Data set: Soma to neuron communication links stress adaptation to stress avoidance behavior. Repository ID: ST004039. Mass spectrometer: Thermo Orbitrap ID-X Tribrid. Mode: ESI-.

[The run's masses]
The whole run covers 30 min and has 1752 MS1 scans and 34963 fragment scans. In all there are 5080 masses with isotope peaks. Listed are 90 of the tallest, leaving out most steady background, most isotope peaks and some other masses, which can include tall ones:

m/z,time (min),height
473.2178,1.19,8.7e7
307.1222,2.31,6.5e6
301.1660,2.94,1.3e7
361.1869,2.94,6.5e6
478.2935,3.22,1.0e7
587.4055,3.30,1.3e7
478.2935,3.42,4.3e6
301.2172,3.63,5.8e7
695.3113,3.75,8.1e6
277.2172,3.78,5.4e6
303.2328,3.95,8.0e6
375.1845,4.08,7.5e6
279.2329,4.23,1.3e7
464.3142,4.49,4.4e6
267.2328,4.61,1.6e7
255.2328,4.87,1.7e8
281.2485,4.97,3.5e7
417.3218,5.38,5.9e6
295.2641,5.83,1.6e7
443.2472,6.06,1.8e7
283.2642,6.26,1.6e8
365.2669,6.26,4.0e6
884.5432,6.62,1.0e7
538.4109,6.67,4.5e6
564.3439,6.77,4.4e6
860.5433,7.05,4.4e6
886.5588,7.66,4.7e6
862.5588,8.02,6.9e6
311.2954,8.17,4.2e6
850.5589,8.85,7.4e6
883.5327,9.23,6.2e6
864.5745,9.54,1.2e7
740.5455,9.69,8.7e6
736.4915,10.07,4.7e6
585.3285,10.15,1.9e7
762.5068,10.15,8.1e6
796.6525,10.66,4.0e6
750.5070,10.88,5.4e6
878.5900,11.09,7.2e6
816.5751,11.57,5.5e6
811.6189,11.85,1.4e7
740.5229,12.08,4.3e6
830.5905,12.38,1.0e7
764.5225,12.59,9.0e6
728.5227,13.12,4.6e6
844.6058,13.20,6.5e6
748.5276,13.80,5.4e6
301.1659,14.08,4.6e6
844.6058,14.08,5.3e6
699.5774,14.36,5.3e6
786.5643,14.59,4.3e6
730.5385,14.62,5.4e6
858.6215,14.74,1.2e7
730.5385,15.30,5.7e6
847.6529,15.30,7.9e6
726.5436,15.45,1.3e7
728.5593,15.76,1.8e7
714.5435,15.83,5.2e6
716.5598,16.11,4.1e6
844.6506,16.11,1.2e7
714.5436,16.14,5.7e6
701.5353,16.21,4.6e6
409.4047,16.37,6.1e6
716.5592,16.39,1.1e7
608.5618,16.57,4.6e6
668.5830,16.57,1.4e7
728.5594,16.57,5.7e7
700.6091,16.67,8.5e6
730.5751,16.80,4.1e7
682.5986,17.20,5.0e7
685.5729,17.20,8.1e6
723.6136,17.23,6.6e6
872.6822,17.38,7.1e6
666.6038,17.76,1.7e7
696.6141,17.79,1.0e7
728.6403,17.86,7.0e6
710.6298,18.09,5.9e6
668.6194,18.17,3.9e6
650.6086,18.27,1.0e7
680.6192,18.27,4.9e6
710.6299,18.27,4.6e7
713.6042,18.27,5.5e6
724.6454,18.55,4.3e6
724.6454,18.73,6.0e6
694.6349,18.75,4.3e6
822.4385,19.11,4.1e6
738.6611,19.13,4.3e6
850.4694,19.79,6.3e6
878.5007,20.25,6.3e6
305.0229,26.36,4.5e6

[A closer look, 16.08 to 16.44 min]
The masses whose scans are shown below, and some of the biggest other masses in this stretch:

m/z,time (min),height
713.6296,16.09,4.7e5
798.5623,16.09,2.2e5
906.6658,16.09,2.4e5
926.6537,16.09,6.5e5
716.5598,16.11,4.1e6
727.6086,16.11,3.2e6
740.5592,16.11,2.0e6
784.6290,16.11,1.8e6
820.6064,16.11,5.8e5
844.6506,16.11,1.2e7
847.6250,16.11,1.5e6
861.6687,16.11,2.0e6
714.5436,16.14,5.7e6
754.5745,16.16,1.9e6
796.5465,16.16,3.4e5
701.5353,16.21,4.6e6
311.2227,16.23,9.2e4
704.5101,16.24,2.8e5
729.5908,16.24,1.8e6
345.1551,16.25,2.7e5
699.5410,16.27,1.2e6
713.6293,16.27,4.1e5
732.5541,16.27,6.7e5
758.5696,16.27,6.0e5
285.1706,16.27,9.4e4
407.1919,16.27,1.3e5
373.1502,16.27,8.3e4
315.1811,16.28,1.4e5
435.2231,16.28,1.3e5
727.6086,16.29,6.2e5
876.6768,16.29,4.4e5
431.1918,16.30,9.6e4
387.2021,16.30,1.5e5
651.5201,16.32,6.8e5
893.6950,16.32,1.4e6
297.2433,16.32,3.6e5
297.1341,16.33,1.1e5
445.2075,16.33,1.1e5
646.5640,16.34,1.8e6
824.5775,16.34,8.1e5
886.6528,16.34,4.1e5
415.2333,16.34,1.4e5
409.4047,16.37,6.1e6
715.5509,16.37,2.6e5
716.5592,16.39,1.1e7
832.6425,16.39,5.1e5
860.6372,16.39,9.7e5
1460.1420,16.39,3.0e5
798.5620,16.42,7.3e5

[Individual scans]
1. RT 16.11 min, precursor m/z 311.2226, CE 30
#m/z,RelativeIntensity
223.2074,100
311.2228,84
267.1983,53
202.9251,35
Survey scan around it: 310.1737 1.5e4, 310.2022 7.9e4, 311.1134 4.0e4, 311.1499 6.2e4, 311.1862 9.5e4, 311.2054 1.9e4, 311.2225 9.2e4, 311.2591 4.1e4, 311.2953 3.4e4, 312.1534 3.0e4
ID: Ion formula C18H31O4-; adduct and structure open. (p = 0.93).
Peak assignments: m/z 311.2228 precursor | m/z 223.2074 C15H27O- loss of C3H4O3

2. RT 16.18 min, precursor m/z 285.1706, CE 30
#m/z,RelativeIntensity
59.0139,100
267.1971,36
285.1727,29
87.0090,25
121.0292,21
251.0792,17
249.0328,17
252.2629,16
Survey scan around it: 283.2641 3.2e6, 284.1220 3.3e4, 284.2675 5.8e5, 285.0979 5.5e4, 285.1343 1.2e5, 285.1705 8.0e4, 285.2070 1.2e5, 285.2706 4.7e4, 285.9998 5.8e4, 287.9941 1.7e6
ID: Best ion formula, uncertain: C15H25O5-. (p = 0.62) The spectrum may be mixed.
Peak assignments: m/z 285.1727 precursor | m/z 121.0292 C7H5O2- | m/z 87.0090 C3H3O3- | m/z 59.0139 C2H3O2-

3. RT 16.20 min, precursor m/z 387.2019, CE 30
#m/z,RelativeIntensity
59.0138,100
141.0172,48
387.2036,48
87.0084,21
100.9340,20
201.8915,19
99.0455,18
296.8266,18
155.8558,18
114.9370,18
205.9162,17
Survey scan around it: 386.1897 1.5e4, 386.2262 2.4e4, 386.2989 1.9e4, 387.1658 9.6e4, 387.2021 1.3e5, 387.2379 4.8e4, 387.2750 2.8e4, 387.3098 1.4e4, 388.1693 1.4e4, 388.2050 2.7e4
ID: Ion formula C19H31O8-; adduct and structure open. This scan alone may not settle the call. The spectrum may be mixed.

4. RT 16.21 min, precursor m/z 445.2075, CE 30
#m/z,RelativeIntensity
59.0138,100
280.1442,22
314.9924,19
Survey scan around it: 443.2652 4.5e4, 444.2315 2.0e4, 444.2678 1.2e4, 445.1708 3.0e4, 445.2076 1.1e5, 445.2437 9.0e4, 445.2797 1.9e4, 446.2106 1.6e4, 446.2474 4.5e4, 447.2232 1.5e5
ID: Best ion formula, uncertain: C21H33O10-. This scan alone may not settle the call. (p = 0.79) The spectrum may be mixed.
Peak assignments: m/z 59.0138 C2H3O2-

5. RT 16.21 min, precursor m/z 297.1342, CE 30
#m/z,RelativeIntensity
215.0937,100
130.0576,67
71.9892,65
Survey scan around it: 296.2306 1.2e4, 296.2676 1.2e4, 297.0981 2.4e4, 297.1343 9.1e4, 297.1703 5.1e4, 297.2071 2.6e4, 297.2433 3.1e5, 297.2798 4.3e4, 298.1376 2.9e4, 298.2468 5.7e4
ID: Best ion formula, uncertain: C15H21O6-. This scan alone may not settle the call. The spectrum may be mixed.

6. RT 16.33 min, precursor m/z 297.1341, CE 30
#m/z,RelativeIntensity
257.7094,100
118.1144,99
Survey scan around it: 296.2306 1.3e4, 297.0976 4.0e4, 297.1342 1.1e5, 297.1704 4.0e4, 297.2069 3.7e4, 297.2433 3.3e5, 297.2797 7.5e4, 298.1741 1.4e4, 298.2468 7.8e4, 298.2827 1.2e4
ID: Best ion formula, uncertain: C15H21O6-. This scan alone may not settle the call. The spectrum may be mixed.

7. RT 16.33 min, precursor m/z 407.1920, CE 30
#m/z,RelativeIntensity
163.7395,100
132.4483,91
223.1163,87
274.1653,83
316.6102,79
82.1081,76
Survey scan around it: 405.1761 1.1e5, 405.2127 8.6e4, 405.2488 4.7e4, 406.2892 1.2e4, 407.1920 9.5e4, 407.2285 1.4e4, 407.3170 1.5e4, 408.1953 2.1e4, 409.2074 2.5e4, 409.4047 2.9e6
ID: Best ion formula, uncertain: C18H31O10-. This scan alone may not settle the call. Some main peaks are unassigned, so the spectrum may be mixed.

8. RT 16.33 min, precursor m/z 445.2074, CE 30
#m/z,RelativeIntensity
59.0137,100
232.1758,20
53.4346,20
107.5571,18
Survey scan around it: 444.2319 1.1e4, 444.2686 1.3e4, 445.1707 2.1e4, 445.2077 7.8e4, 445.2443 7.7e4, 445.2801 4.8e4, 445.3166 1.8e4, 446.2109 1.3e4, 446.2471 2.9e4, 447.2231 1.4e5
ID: Best ion formula, uncertain: C21H33O10-. This scan alone may not settle the call. (p = 0.88) The spectrum may be mixed.
Peak assignments: m/z 59.0137 C2H3O2-

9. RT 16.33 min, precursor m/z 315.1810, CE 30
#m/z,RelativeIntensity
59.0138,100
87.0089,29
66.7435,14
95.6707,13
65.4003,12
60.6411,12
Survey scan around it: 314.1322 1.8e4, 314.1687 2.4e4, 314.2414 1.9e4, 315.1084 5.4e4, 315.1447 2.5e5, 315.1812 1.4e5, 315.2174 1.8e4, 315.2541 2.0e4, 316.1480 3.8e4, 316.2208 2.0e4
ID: Ion formula C16H27O6-; adduct and structure open. (p = 0.99) The spectrum may be mixed.
Peak assignments: m/z 87.0089 C3H3O3- | m/z 59.0138 C2H3O2-

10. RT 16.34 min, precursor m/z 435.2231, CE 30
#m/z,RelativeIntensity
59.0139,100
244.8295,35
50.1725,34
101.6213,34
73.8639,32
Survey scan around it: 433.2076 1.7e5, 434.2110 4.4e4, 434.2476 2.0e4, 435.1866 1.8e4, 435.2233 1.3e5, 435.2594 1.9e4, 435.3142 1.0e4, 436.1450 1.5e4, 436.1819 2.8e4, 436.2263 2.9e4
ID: Best ion formula, uncertain: C20H35O10-. This scan alone may not settle the call. Some main peaks are unassigned, so the spectrum may be mixed.

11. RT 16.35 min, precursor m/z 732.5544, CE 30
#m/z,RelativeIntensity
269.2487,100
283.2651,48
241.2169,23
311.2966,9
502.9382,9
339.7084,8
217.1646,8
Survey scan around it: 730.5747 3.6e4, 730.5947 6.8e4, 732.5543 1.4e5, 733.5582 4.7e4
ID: Ion C40H79NO8P-, likely [M-H]- of C40H80NO8P; structure open. (p = 0.98). Likely class: Glycerophospholipids.
Peak assignments: m/z 283.2651 C18H35O2- | m/z 269.2487 C17H33O2- | m/z 241.2169 C15H29O2-

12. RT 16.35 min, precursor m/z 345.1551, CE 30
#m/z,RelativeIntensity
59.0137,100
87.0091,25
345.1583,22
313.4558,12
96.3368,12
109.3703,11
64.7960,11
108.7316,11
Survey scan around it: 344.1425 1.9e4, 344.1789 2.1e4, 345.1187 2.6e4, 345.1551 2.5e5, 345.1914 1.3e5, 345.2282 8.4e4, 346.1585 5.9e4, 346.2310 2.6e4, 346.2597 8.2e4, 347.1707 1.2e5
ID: Ion formula C16H25O8-; adduct and structure open. This scan alone may not settle the call. (p = 0.95).
Peak assignments: m/z 345.1583 precursor | m/z 87.0091 C3H3O3- | m/z 59.0137 C2H3O2-

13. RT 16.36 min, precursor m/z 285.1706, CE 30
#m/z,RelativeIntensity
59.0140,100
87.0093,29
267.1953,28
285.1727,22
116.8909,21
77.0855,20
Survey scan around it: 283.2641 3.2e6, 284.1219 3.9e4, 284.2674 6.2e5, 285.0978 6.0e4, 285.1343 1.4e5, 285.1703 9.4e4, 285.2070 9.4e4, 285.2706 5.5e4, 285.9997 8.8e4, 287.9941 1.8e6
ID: Best ion formula, uncertain: C15H25O5-. (p = 0.86) The spectrum may be mixed.
Peak assignments: m/z 285.1727 precursor | m/z 87.0093 C3H3O3- | m/z 59.0140 C2H3O2-

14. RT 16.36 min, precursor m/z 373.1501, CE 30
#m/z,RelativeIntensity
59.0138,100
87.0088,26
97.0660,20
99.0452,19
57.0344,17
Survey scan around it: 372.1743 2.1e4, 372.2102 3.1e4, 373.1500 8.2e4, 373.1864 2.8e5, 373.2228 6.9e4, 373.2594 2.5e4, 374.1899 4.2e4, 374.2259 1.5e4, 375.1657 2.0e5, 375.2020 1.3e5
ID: Ion formula C17H25O9-; adduct and structure open. This scan alone may not settle the call. (p = 0.93) The spectrum may be mixed.
Peak assignments: m/z 99.0452 C5H7O2- | m/z 97.0660 C6H9O- | m/z 87.0088 C3H3O3- | m/z 59.0138 C2H3O2- | m/z 57.0344 C3H5O-

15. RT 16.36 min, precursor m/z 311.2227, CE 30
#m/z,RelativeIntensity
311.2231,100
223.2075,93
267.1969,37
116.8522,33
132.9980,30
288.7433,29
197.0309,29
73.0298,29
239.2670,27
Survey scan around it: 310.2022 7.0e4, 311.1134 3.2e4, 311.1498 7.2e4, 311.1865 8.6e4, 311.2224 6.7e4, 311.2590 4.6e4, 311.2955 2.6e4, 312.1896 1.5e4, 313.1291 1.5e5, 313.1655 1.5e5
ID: Ion formula C18H31O4-; adduct and structure open. This scan alone may not settle the call. (p = 0.94) The spectrum may be mixed.
Peak assignments: m/z 311.2231 precursor | m/z 267.1969 C16H27O3- loss of C2H4O | m/z 223.2075 C15H27O- loss of C3H4O3 | m/z 73.0298 C3H5O2-

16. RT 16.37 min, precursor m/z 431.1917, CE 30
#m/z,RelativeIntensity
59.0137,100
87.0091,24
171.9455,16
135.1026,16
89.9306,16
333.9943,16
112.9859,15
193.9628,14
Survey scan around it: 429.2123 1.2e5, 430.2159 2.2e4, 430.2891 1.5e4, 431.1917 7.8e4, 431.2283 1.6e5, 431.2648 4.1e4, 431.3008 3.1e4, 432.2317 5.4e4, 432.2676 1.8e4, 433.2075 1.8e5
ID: Best ion formula, uncertain: C20H31O10-. (p = 0.65) The spectrum may be mixed.
Peak assignments: m/z 135.1026 C6H15O3- | m/z 87.0091 C3H3O3- | m/z 59.0137 C2H3O2-

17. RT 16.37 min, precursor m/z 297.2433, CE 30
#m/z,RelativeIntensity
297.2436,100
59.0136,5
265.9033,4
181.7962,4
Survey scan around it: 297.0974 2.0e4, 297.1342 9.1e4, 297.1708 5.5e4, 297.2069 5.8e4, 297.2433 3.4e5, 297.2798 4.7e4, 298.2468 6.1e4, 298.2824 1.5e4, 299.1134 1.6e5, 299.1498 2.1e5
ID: Best ion formula, uncertain: C18H33O3-.

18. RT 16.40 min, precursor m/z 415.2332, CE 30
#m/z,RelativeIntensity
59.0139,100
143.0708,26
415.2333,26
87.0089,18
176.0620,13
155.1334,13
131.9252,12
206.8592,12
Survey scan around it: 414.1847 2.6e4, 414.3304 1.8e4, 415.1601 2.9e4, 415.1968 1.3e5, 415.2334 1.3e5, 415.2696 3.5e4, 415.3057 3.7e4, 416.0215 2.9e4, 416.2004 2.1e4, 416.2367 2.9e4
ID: Ion formula C21H35O8-; adduct and structure open. (p = 0.98).
Peak assignments: m/z 415.2333 precursor | m/z 143.0708 C7H11O3- | m/z 87.0089 C3H3O3- | m/z 59.0139 C2H3O2-

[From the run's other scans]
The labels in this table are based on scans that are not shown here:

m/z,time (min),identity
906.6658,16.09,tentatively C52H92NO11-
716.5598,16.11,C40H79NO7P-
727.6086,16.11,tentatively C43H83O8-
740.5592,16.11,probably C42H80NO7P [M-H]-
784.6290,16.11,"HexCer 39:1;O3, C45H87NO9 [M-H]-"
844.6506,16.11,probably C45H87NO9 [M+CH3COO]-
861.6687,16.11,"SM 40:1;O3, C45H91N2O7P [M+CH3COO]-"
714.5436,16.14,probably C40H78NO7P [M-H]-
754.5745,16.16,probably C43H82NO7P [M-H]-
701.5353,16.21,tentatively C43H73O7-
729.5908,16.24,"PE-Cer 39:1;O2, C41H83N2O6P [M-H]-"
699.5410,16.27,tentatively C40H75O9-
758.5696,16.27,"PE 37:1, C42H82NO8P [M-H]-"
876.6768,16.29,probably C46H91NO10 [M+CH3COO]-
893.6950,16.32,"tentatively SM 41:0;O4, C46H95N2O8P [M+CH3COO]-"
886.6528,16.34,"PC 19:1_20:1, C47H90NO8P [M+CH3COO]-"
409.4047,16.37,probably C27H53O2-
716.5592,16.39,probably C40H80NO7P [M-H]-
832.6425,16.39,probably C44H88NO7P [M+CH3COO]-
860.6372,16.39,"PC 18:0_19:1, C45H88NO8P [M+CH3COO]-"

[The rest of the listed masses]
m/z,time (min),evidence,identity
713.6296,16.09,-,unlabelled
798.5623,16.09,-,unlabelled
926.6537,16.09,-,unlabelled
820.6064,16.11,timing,probably [M+Cl]- of the molecule that gives 784.6290 (HexCer 39:1;O3)
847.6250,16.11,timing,probably [M+NO3]- of the molecule that gives 784.6290 (HexCer 39:1;O3)
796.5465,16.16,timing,probably [M-H+CH3COONa]- of the molecule that gives 714.5436 (C40H78NO7P)
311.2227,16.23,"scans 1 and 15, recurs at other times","C18H31O4- (perhaps background, or a peak's tail)"
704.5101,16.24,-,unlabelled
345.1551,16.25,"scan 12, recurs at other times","probably C16H25O8- (perhaps background, or a peak's tail)"
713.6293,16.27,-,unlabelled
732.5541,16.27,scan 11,probably C40H80NO8P [M-H]-
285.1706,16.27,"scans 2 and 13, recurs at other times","tentatively C15H25O5- (the spectrum may be mixed) (perhaps background, or a peak's tail)"
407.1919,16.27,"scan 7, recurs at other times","tentatively C18H31O10- (the spectrum may be mixed) (perhaps background, or a peak's tail)"
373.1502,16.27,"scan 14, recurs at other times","probably C17H25O9- (the spectrum may be mixed) (perhaps background, or a peak's tail)"
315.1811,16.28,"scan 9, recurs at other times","C16H27O6- (the spectrum may be mixed) (perhaps background, or a peak's tail)"
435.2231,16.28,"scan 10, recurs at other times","tentatively C20H35O10- (the spectrum may be mixed) (perhaps background, or a peak's tail)"
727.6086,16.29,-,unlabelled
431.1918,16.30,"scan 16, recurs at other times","tentatively C20H31O10- (the spectrum may be mixed) (perhaps background, or a peak's tail)"
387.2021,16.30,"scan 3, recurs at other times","probably C19H31O8- (the spectrum may be mixed) (perhaps background, or a peak's tail)"
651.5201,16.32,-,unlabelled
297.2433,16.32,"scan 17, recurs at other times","tentatively C18H33O3- (perhaps background, or a peak's tail)"
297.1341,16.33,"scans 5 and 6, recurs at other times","tentatively C15H21O6- (the spectrum may be mixed) (perhaps background, or a peak's tail)"
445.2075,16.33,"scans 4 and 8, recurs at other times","tentatively C21H33O10- (the spectrum may be mixed) (perhaps background, or a peak's tail)"
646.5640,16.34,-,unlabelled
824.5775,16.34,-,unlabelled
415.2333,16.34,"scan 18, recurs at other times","C21H35O8- (perhaps background, or a peak's tail)"
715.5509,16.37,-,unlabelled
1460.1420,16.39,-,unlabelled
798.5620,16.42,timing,probably [M-H+CH3COONa]- of the molecule that gives 716.5592 (C40H80NO7P)

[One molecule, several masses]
- At 16.11 min, 3 masses probably come from one molecule, HexCer 39:1;O3 (C45H87NO9): 784.6290 [M-H]-, 820.6064 [M+Cl]- and 847.6250 [M+NO3]-.
- At 16.14 min, 2 masses probably come from one molecule, C40H78NO7P: 714.5436 [M-H]- and 796.5465 [M-H+CH3COONa]-.
- At 16.39 min, 2 masses probably come from one molecule, C40H80NO7P: 716.5592 [M-H]- and 798.5620 [M-H+CH3COONa]-.